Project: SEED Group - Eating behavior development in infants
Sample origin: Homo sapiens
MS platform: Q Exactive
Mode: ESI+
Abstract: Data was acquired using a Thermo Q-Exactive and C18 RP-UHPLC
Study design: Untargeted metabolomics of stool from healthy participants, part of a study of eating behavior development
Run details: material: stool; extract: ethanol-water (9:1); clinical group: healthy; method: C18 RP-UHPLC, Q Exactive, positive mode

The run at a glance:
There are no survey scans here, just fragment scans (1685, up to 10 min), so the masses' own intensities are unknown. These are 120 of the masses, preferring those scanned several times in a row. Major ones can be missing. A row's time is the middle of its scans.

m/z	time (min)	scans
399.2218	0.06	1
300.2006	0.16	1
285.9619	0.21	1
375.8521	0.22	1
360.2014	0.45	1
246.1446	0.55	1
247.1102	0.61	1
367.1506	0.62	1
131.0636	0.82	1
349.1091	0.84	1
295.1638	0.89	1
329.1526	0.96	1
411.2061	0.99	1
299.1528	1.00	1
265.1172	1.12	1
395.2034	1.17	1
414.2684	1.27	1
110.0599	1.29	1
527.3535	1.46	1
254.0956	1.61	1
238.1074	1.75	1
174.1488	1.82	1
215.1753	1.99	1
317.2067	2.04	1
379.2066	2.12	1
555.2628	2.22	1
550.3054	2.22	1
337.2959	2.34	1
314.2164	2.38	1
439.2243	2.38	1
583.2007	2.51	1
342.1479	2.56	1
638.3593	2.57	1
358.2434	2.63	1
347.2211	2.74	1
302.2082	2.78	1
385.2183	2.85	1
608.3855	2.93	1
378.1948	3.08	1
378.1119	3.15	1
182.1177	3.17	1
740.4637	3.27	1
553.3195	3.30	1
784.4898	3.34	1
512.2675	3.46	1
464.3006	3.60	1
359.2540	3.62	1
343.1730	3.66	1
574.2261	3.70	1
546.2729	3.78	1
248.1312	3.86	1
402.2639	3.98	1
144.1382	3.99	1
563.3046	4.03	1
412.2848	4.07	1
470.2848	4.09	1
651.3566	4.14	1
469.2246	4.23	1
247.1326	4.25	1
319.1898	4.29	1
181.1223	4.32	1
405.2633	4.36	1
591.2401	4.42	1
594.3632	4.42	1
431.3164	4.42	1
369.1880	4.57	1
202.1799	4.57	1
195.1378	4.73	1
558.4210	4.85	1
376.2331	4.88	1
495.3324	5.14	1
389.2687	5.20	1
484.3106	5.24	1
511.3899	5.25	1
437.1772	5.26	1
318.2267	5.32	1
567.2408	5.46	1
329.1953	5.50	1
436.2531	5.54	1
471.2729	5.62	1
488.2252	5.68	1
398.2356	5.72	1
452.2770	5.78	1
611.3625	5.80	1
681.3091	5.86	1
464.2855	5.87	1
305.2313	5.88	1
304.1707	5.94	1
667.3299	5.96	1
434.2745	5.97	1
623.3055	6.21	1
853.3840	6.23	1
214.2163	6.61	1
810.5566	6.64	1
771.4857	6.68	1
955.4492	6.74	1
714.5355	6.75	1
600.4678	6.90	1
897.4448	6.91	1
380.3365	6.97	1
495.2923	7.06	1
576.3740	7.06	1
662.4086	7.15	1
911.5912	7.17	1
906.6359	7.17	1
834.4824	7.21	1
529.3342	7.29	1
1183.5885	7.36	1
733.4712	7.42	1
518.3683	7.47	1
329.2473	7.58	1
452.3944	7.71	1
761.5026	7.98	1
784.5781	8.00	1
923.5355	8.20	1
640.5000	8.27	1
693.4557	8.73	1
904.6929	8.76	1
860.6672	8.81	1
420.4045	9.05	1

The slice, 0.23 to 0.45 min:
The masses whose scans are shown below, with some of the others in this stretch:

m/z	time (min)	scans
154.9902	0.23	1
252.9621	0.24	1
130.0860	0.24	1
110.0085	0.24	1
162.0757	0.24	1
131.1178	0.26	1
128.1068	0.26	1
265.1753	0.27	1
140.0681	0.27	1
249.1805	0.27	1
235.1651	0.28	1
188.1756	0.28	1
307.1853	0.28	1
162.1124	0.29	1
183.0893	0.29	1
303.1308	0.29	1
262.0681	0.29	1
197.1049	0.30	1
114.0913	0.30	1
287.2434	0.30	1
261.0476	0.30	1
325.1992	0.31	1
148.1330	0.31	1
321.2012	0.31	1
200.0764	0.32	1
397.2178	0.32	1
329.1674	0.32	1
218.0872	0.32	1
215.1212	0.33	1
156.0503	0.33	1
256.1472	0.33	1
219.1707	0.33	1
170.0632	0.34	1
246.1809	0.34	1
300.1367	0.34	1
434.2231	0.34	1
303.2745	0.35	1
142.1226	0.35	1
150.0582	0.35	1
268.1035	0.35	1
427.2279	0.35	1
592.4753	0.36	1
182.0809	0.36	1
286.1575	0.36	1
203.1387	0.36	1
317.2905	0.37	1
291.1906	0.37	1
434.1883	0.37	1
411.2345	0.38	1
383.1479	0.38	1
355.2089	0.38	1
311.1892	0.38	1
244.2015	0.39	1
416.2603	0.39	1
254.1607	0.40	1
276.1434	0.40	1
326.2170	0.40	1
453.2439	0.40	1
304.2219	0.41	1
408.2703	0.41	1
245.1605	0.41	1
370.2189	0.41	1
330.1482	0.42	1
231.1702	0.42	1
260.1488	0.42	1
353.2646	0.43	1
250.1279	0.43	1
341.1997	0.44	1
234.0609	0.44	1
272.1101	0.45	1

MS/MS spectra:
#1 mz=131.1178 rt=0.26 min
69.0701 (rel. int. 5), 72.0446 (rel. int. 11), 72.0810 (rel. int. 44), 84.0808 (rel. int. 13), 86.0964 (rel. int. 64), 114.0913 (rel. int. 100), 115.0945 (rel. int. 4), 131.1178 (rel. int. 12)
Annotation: Ion formula C6H15N2O+; adduct and structure open. Possibly formed in the source. (p = 1.00).
Annotated peaks:
69.0701 C5H9+ (loss of CH6N2O)
72.0446 C3H6NO+ (loss of C3H9N)
72.0810 C4H10N+ (loss of C2H5NO)
84.0808 C5H10N+ (loss of CH5NO)
86.0964 C5H12N+ (loss of CH3NO)
114.0913 C6H12NO+ (loss of NH3)
131.1178 precursor

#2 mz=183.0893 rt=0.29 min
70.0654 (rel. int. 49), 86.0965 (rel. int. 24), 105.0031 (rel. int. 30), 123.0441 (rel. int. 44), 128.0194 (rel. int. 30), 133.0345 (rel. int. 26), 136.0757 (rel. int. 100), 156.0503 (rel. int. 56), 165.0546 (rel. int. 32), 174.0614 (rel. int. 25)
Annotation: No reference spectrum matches. Formula: undetermined. By mass alone: 136.0757 C8H10NO+, 123.0441 C7H7O2+, 86.0965 C5H12N+, 70.0654 C4H8N+.

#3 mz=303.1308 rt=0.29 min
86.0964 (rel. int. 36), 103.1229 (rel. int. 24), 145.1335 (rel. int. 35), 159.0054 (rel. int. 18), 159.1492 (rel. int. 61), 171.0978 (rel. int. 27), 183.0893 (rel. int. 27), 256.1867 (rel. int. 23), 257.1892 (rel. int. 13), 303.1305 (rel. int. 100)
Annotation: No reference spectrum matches. Formula: undetermined. By mass alone: 159.1492 C8H19N2O+, 145.1335 C7H17N2O+, 103.1229 C5H15N2+, 86.0964 C5H12N+.

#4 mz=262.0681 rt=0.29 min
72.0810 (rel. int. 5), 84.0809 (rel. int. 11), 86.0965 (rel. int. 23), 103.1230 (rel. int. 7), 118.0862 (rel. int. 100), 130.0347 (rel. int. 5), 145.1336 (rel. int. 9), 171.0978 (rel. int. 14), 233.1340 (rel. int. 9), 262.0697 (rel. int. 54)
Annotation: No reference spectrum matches. Ranked ion formulas (unconfirmed): C6H17NO8P+ 0.14. By mass alone: 118.0862 C5H12NO2+, 84.0809 C5H10N+.

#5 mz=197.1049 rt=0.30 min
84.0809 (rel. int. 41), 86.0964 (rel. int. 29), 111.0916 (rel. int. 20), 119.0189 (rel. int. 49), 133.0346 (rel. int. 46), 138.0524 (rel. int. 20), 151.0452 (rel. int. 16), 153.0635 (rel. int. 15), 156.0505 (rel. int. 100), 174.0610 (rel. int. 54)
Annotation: Tentative composition C8H18KN2O+. This ion alone may not settle the call. Some main peaks are unassigned, so the spectrum may be mixed.

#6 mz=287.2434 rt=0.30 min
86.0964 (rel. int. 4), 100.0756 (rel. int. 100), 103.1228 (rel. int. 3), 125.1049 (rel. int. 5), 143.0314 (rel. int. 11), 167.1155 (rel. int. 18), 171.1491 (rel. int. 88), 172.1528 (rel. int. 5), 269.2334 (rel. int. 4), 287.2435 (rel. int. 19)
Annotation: Likely N1,N12-Diacetylspermine, CC(=O)NCCCNCCCCNCCCNC(C)=O (C14H30N4O2, [M+H]+). (p = 0.72). Class: Carboximidic acids and derivatives.
Annotated peaks:
100.0756 C5H10NO+ (loss of C9H21N3O)
171.1491 C9H19N2O+ (loss of C5H12N2O)
269.2334 C14H29N4O+ (loss of H2O)
287.2435 precursor
Ranked candidates for C14H30N4O2 [M+H]+:
N1,N12-Diacetylspermine, CC(=O)NCCCNCCCCNCCCNC(C)=O: 0.72
something else: 0.28

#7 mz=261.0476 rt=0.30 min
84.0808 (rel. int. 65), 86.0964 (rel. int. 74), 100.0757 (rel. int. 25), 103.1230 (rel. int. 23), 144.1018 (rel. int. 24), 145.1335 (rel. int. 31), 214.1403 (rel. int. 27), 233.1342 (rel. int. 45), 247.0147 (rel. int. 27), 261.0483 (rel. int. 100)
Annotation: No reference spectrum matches. Formula: undetermined.

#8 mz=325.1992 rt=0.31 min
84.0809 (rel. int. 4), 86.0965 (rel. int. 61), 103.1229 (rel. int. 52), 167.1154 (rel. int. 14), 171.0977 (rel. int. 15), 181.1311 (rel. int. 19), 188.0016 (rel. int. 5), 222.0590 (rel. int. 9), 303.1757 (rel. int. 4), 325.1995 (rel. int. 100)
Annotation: Comes out with scan 6, and the two masses fit one molecule, C14H30N4O2, as [M+H]+ there and [M+K]+ here. [M+K]+ of C14H30N4O2; best candidate, uncertain: N1,N12-Diacetylspermine, CC(=O)NCCCNCCCCNCCCNC(C)=O. This ion alone may not settle the call. (p = 0.61).
Annotated peaks:
84.0809 C5H10N+
86.0965 C5H12N+
103.1229 C5H15N2+
325.1995 precursor

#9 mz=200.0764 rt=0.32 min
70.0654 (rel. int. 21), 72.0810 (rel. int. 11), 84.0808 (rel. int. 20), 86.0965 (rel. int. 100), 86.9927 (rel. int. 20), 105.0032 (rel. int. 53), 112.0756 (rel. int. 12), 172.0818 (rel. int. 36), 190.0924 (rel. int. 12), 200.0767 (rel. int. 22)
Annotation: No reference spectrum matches. Formula: undetermined. Neutral losses: CO to 172.0818.

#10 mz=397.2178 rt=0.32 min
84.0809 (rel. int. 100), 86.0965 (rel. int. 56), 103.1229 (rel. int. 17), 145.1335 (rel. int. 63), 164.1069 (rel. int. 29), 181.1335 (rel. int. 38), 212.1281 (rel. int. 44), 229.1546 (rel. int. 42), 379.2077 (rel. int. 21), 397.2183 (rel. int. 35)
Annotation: Tentative composition C16H33N2O9+. This ion alone may not settle the call. (p = 0.57).
Annotated peaks:
84.0809 C5H10N+
86.0965 C5H12N+
103.1229 C5H15N2+
145.1335 C7H17N2O+
164.1069 C10H14NO+
181.1335 C10H17N2O+
212.1281 C11H18NO3+
229.1546 C11H21N2O3+ (loss of C5H12O6)
379.2077 C16H31N2O8+ (loss of H2O)
397.2183 precursor

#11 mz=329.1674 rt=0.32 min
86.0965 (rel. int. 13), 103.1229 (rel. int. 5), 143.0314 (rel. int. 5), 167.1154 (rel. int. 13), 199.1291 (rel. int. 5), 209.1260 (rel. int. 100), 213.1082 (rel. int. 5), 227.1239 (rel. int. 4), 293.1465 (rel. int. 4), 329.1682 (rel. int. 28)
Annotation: Likely formula C13H26N2O6 ([M+Na]+, ion C13H26N2NaO6+). (p = 0.95).
Annotated peaks:
86.0965 C5H12N+
103.1229 C5H15N2+
143.0314 C4H8NaO4+ (loss of C9H18N2O2)
167.1154 C7H16N2NaO+ (loss of C6H10O5)
209.1260 C9H18N2NaO2+ (loss of C4H8O4)
213.1082 C6H17N2O6+ (loss of C7H9Na)
227.1239 C7H19N2O6+ (loss of C6H7Na)
329.1682 precursor
Ranked candidates for C13H26N2O6 [M+Na]+:
CC(=O)NCCCCCNC(C=O)C(O)C(O)C(O)CO (in silico): 0.05
CC(=O)NCCCCCNC1OC(CO)C(O)C(O)C1O (in silico): 0.05
CC(=O)NCCCCCNC1C(O)OC(CO)C(O)C1O (in silico): 0.03
something else: 0.87

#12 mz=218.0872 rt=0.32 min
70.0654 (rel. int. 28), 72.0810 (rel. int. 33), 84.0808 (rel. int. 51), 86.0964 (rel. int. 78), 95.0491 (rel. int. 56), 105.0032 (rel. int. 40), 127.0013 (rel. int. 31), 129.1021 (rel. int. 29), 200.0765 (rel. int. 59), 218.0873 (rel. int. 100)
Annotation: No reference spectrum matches. Formula: undetermined. Neutral losses: H2O to 200.0765.

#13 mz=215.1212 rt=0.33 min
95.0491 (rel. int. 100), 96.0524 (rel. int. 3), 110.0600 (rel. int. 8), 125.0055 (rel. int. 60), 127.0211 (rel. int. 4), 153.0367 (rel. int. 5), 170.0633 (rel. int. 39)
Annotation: Likely CN(C)Cc1ccc(CSCCN)o1 (C10H18N2OS, [M+H]+). (p = 0.72).
Annotated peaks:
95.0491 C6H7O+ (loss of C4H12N2S)
110.0600 C6H8NO+ (loss of C4H11NS)
127.0211 C6H7OS+ (loss of C4H12N2)
170.0633 C8H12NOS+ (loss of C2H7N)
Ranked candidates for C10H18N2OS [M+H]+:
CN(C)Cc1ccc(CSCCN)o1: 0.72
CCNSCc1ccc(CN(C)C)o1: 0.04
something else: 0.24

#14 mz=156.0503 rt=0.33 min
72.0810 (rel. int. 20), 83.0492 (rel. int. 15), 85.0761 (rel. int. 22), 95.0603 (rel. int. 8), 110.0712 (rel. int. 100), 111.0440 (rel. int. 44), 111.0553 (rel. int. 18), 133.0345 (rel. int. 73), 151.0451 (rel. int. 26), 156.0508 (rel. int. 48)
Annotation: Likely magnesium adduct ion: MgC5H10NO3+. (p = 0.52)

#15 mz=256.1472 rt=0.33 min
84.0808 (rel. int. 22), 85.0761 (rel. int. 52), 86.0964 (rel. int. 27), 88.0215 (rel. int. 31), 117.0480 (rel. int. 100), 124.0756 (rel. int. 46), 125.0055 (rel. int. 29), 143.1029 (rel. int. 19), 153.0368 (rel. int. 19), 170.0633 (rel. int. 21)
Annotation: Likely formula C12H21N3OS ([M+H]+, ion C12H22N3OS+). (p = 0.88).
Annotated peaks:
84.0808 C5H10N+ (loss of C7H12N2OS)
85.0761 C4H9N2+ (loss of C8H13NOS)
86.0964 C5H12N+ (loss of C7H10N2OS)
88.0215 C3H6NS+ (loss of C9H16N2O)
117.0480 C4H9N2S+ (loss of C8H13NO)
124.0756 C7H10NO+ (loss of C5H12N2S)
125.0055 C6H5OS+ (loss of C6H17N3)
153.0368 C8H9OS+ (loss of C4H13N3)
170.0633 C8H12NOS+ (loss of C4H10N2)

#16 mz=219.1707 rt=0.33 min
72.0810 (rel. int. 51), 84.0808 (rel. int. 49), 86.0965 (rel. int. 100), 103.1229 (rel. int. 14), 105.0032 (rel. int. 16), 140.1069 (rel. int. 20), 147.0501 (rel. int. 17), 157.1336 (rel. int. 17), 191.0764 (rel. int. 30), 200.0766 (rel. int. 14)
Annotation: Tentative composition C10H23N2O3+. (p = 0.80).
Annotated peaks:
72.0810 C4H10N+ (loss of C6H13NO3)
84.0808 C5H10N+ (loss of C5H13NO3)
86.0965 C5H12N+ (loss of C5H11NO3)
103.1229 C5H15N2+ (loss of C5H8O3)
140.1069 C8H14NO+
157.1336 C8H17N2O+ (loss of C2H6O2)

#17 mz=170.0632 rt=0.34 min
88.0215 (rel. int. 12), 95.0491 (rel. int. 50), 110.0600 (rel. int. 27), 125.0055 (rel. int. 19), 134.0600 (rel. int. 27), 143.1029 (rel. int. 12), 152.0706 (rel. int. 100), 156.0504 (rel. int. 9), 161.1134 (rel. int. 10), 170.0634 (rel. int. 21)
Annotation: Tentative composition C8H12NOS+. Possibly formed in the source. (p = 0.81).
Annotated peaks:
88.0215 C3H6NS+ (loss of C5H6O)
95.0491 C6H7O+ (loss of C2H5NS)
110.0600 C6H8NO+ (loss of C2H4S)
125.0055 C6H5OS+ (loss of C2H7N)
134.0600 C8H8NO+
170.0634 precursor

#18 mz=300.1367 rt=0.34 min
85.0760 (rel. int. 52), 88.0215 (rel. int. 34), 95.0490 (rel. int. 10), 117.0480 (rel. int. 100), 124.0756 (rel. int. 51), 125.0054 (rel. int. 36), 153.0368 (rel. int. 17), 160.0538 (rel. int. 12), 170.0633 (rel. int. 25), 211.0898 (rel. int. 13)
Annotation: Likely formula C13H21N3O3S ([M+H]+, ion C13H22N3O3S+). (p = 0.86).
Annotated peaks:
85.0760 C4H9N2+
88.0215 C3H6NS+
95.0490 C6H7O+
117.0480 C4H9N2S+ (loss of C9H13NO3)
124.0756 C7H10NO+ (loss of C6H12N2O2S)
125.0054 C6H5OS+ (loss of C7H17N3O2)
153.0368 C8H9OS+ (loss of C5H13N3O2)
160.0538 C5H10N3OS+ (loss of C8H12O2)
170.0633 C8H12NOS+ (loss of C5H10N2O2)
211.0898 C10H15N2OS+ (loss of C3H7NO2)

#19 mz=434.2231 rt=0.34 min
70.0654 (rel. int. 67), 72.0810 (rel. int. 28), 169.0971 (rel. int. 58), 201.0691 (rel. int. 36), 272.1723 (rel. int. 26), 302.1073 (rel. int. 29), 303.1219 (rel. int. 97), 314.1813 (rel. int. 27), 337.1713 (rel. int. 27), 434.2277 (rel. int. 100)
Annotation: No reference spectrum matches. Formula: undetermined. By mass alone: 169.0971 C8H13N2O2+, 72.0810 C4H10N+, 70.0654 C4H8N+.

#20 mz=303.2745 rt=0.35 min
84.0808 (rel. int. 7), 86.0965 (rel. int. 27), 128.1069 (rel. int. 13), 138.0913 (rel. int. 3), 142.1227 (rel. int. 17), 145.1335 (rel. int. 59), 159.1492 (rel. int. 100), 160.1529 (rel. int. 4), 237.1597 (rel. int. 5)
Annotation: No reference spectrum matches. Ranked ion formulas (unconfirmed): C15H35N4O2+ 0.09. By mass alone: 159.1492 C8H19N2O+, 145.1335 C7H17N2O+, 142.1227 C8H16NO+, 128.1069 C7H14NO+, 86.0965 C5H12N+, 84.0808 C5H10N+.

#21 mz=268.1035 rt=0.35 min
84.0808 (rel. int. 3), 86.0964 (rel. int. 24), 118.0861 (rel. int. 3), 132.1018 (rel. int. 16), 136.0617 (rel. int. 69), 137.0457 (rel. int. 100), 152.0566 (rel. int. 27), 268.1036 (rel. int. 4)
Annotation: Likely Adenosine, Nc1ncnc2c1ncn2C1OC(CO)C(O)C1O (C10H13N5O4, [M+H]+). (p = 0.79).
Annotated peaks:
136.0617 C5H6N5+ protonated adenine
137.0457 C5H5N4O+ (loss of C5H9NO3)
152.0566 C5H6N5O+ (loss of C5H8O3)
268.1036 precursor
Ranked candidates for C10H13N5O4 [M+H]+:
Adenosine, Nc1ncnc2c1ncn2C1OC(CO)C(O)C1O: 0.79
something else: 0.21

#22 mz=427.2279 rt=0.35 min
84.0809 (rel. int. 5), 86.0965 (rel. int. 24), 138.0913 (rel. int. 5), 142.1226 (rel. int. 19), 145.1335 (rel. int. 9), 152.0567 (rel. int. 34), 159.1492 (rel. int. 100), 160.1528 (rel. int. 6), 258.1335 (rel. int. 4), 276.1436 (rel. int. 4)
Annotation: Likely formula C17H34N2O10 ([M+H]+, ion C17H35N2O10+). A better scan would help confirm this. (p = 0.88).
Annotated peaks:
84.0809 C5H10N+
86.0965 C5H12N+
138.0913 C8H12NO+
142.1226 C8H16NO+
145.1335 C7H17N2O+
159.1492 C8H19N2O+
276.1436 C12H22NO6+ (loss of C5H13NO4)

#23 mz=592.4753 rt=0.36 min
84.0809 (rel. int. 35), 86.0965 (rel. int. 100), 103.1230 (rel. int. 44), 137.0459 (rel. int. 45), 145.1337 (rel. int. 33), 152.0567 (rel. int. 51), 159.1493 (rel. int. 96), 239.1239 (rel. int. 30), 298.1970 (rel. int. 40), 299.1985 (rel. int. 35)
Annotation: Formula C34H59F2N5O ([M+H]+), rings plus double bonds: 7. No structure assigned.
Annotated peaks:
84.0809 C5H10N+
86.0965 C5H12N+
103.1230 C5H15N2+
137.0459 C5H5N4O+
145.1337 C7H17N2O+
152.0567 C5H6N5O+
159.1493 C8H19N2O+
299.1985 C18H25N3O+•

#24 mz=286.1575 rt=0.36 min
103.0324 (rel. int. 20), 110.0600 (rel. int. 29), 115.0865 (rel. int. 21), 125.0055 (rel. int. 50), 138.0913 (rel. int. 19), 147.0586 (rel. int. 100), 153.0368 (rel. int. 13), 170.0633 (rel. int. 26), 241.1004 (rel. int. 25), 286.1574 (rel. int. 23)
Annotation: Likely formula C13H23N3O2S ([M+H]+, ion C13H24N3O2S+). (p = 0.95).
Annotated peaks:
103.0324 C3H7N2S+ (loss of C10H17NO2)
110.0600 C6H8NO+ (loss of C7H16N2OS)
115.0865 C5H11N2O+ (loss of C8H13NOS)
125.0055 C6H5OS+ (loss of C7H19N3O)
138.0913 C8H12NO+ (loss of C5H12N2OS)
147.0586 C5H11N2OS+ (loss of C8H13NO)
153.0368 C8H9OS+ (loss of C5H15N3O)
170.0633 C8H12NOS+ (loss of C5H12N2O)
241.1004 C11H17N2O2S+ (loss of C2H7N)
286.1574 precursor
Ranked candidates for C13H23N3O2S [M+H]+:
CNC(C=O)NCCSCc1ccc(CN(C)C)o1: 0.08
CN(C)Cc1ccc(CSCCNC(=O)N(C)C)o1 (in silico): 0.06
something else: 0.86

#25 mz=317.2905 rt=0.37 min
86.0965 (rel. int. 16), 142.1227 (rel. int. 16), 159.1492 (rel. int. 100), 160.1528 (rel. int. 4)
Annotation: Ion formula C16H37N4O2+; adduct and structure open. (p = 0.99).
Annotated peaks:
86.0965 C5H12N+
142.1227 C8H16NO+ (loss of C8H21N3O)
159.1492 C8H19N2O+ (loss of C8H18N2O)

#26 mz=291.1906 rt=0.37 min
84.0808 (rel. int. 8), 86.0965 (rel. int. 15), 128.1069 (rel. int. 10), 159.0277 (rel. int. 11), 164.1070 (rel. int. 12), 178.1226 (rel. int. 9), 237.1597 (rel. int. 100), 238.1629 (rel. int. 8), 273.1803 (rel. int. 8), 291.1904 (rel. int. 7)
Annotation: Tentative composition C13H27N2O5+. (p = 0.51).
Annotated peaks:
84.0808 C5H10N+
86.0965 C5H12N+
128.1069 C7H14NO+ (loss of C6H13NO4)
164.1070 C10H14NO+
178.1226 C11H16NO+
237.1597 C13H21N2O2+ (loss of 3 H2O)
273.1803 C13H25N2O4+ (loss of H2O)
291.1904 precursor
Ranked candidates for C13H26N2O5 [M+H]+:
CCC(=O)NCCCCCNCC(=O)C(O)C(O)CO (in silico): 0.13
something else: 0.87

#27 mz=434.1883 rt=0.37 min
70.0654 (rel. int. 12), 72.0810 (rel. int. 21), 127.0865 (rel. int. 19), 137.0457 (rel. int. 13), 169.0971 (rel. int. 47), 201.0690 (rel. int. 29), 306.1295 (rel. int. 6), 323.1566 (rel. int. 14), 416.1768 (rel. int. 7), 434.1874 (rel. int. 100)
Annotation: Likely formula C17H31N5O4S2 ([M+H]+, ion C17H32N5O4S2+). (p = 0.86).
Annotated peaks:
70.0654 C4H8N+
72.0810 C4H10N+
127.0865 C6H11N2O+
169.0971 C8H13N2O2+
306.1295 C12H24N3O2S2+ (loss of C5H8N2O2)
323.1566 C12H27N4O2S2+ (loss of C5H5NO2)
416.1768 C17H30N5O3S2+ (loss of H2O)
434.1874 precursor

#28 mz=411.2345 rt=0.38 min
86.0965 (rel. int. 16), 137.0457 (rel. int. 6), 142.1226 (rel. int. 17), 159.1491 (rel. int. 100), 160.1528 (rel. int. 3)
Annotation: Likely formula C17H34N2O9 ([M+H]+, ion C17H35N2O9+). A better scan would help confirm this. (p = 0.79).
Annotated peaks:
86.0965 C5H12N+
142.1226 C8H16NO+
159.1491 C8H19N2O+

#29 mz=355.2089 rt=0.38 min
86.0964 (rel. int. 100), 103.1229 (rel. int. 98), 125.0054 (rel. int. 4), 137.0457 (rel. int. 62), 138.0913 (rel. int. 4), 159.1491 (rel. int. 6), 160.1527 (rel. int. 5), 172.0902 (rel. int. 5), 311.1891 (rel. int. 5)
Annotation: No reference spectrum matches. Formula: undetermined. By mass alone: 159.1491 C8H19N2O+, 137.0457 C5H5N4O+, 103.1229 C5H15N2+, 86.0964 C5H12N+.

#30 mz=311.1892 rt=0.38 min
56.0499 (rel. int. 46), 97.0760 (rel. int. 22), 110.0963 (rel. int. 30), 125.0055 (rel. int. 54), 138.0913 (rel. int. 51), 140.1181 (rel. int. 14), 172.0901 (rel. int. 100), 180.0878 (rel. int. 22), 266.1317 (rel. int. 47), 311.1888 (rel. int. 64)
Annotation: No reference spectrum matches. Ranked ion formulas (unconfirmed): C15H27N4OS+ 0.25. Neutral losses: C2H7N to 266.1317. By mass alone: 140.1181 C7H14N3+, 138.0913 C8H12NO+, 110.0963 C7H12N+, 97.0760 C5H9N2+, 56.0499 C3H6N+.

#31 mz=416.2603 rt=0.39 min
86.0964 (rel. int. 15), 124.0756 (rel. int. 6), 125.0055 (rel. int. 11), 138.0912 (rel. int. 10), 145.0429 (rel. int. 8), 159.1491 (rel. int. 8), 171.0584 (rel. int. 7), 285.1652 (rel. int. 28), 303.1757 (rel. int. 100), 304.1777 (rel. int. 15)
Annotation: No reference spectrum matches. Formula: undetermined. By mass alone: 159.1491 C8H19N2O+, 138.0912 C8H12NO+, 124.0756 C7H10NO+, 86.0964 C5H12N+.

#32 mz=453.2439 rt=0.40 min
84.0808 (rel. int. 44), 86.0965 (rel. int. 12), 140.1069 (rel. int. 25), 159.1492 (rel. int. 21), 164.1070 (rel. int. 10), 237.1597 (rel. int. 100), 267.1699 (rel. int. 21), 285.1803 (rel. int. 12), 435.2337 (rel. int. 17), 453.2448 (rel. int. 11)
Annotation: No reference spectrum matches. Ranked ion formulas (unconfirmed): C20H33N6O6+ 0.12. Neutral losses: H2O to 435.2337. By mass alone: 164.1070 C10H14NO+, 159.1492 C8H19N2O+, 140.1069 C8H14NO+, 86.0965 C5H12N+, 84.0808 C5H10N+.

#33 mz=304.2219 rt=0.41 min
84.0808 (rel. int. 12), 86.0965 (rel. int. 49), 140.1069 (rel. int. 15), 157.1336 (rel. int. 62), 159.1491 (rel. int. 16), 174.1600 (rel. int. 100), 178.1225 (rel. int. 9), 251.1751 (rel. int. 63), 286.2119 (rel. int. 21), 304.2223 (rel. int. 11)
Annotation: [M+H]+ of C14H29N3O4; best candidate, uncertain: CC(C)(CO)C(O)C(=O)NCCC(=O)NCCCCCN. (p = 0.64).
Annotated peaks:
84.0808 C5H10N+
86.0965 C5H12N+
140.1069 C8H14NO+ (loss of C6H16N2O3)
157.1336 C8H17N2O+ (loss of C6H13NO3)
159.1491 C8H19N2O+ (loss of C6H11NO3)
174.1600 C8H20N3O+ (loss of C6H10O3)
178.1225 C11H16NO+
251.1751 C14H23N2O2+ (loss of 2 H2O + NH3)
286.2119 C14H28N3O3+ (loss of H2O)
304.2223 precursor
Ranked candidates for C14H29N3O4 [M+H]+:
CC(C)(CO)C(O)C(=O)NCCC(=O)NCCCCCN: 0.64
something else: 0.36

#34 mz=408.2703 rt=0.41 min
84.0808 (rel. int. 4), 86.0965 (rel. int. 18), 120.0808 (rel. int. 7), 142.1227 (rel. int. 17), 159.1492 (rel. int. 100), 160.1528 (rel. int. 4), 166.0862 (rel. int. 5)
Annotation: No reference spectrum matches. Formula: undetermined. By mass alone: 159.1492 C8H19N2O+, 142.1227 C8H16NO+, 120.0808 C8H10N+, 86.0965 C5H12N+.

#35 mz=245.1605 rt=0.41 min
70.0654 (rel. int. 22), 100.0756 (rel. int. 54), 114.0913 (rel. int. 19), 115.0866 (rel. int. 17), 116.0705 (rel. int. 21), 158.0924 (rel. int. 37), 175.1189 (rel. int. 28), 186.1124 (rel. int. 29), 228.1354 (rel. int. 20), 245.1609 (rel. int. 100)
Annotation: Likely formula C10H20N4O3 ([M+H]+, ion C10H21N4O3+). (p = 0.84).
Annotated peaks:
70.0654 C4H8N+ (loss of C6H13N3O3)
100.0756 C5H10NO+ (loss of C5H11N3O2)
114.0913 C6H12NO+ (loss of C4H9N3O2)
115.0866 C5H11N2O+ (loss of C5H10N2O2)
116.0705 C5H10NO2+ (loss of C5H11N3O)
158.0924 C6H12N3O2+ (loss of C4H9NO)
175.1189 C6H15N4O2+ (loss of C4H6O)
186.1124 C9H16NO3+ (loss of CH5N3)
245.1609 precursor

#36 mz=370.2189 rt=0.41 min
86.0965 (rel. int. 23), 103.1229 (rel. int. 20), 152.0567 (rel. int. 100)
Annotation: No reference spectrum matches. Ranked ion formulas (unconfirmed): C15H36N3O3S2+ 0.63. Top candidate: [M+H]+ of C15H35N3O3S2. Assuming C15H36N3O3S2+: fragments: 152.0567 C5H14NS2+, 103.1229 C5H15N2+, 86.0965 C5H12N+.

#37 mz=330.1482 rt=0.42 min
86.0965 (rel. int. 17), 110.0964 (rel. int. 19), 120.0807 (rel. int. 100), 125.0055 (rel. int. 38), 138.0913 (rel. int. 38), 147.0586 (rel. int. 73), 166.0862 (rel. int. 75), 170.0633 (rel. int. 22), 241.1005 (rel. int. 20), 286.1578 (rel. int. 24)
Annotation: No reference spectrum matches. Ranked ion formulas (unconfirmed): C14H24N3O4S+ 0.50. Neutral losses: CO2 to 286.1578. By mass alone: 138.0913 C8H12NO+, 120.0807 C8H10N+, 110.0964 C7H12N+, 86.0965 C5H12N+.

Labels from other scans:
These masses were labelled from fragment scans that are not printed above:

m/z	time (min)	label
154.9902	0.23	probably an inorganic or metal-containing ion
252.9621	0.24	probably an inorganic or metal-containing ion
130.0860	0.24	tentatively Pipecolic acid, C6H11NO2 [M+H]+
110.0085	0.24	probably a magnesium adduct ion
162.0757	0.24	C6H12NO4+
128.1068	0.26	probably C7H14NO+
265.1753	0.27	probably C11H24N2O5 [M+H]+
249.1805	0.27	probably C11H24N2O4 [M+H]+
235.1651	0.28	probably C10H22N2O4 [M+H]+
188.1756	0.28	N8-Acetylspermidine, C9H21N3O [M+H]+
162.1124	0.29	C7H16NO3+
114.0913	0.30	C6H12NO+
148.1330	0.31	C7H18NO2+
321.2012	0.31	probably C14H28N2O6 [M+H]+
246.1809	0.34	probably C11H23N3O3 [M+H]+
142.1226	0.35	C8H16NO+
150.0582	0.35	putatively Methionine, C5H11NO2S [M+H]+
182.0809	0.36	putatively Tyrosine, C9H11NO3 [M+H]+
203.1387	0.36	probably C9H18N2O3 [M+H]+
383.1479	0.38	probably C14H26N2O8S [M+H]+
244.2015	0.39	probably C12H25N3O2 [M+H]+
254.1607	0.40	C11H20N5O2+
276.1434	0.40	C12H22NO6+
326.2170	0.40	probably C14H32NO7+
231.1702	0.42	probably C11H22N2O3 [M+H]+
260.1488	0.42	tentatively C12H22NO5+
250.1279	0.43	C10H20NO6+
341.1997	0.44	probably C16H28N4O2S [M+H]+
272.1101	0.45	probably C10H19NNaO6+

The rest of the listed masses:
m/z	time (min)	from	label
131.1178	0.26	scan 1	C6H15N2O+
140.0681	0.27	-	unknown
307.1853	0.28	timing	probably [M+H]+ of the molecule that gives 329.1674 (C13H26N2O6)
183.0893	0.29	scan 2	unknown
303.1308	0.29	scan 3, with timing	probably [M+K]+ of the molecule that gives 265.1753 (C11H24N2O5)
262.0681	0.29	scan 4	unknown
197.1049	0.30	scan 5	tentatively C8H18KN2O+ (the spectrum may be mixed)
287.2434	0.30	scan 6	likely N1,N12-Diacetylspermine, C14H30N4O2 [M+H]+
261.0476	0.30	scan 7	unknown
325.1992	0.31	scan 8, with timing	probably [M+K]+ of the molecule that gives 287.2434 (likely N1,N12-Diacetylspermine)
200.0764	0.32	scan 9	unknown
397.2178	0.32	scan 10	tentatively C16H33N2O9+
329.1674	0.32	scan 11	probably C13H26N2O6 [M+Na]+
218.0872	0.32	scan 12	unknown
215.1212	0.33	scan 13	likely CN(C)Cc1ccc(CSCCN)o1, C10H18N2OS [M+H]+
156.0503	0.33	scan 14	probably a magnesium adduct ion
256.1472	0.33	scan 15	probably C12H21N3OS [M+H]+
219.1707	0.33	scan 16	tentatively C10H23N2O3+
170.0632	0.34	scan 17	tentatively C8H12NOS+
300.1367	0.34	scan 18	probably C13H21N3O3S [M+H]+
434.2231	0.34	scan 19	unknown
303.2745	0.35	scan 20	unknown
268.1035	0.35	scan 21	likely Adenosine, C10H13N5O4 [M+H]+
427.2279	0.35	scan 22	probably C17H34N2O10 [M+H]+
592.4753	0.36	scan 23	probably C34H59F2N5O [M+H]+
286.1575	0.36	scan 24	probably C13H23N3O2S [M+H]+
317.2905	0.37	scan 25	C16H37N4O2+
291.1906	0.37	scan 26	tentatively C13H27N2O5+
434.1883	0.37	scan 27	probably C17H31N5O4S2 [M+H]+
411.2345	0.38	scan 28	probably C17H34N2O9 [M+H]+
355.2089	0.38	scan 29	unknown
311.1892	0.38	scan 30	unknown
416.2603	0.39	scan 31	unknown
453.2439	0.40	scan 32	unknown
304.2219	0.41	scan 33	tentatively CC(C)(CO)C(O)C(=O)NCCC(=O)NCCCCCN, C14H29N3O4 [M+H]+
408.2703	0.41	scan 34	unknown
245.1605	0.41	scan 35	probably C10H20N4O3 [M+H]+
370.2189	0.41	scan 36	unknown
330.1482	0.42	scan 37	unknown
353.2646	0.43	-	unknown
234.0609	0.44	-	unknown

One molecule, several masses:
- At 0.27 min, 2 masses probably come from one molecule, C11H24N2O5: 265.1753 [M+H]+ and 303.1308 [M+K]+.
- At 0.30 min, 2 masses probably come from one molecule, likely N1,N12-Diacetylspermine (C14H30N4O2): 287.2434 [M+H]+ and 325.1992 [M+K]+.
- At 0.32 min, 2 masses probably come from one molecule, C13H26N2O6: 329.1674 [M+Na]+ and 307.1853 [M+H]+.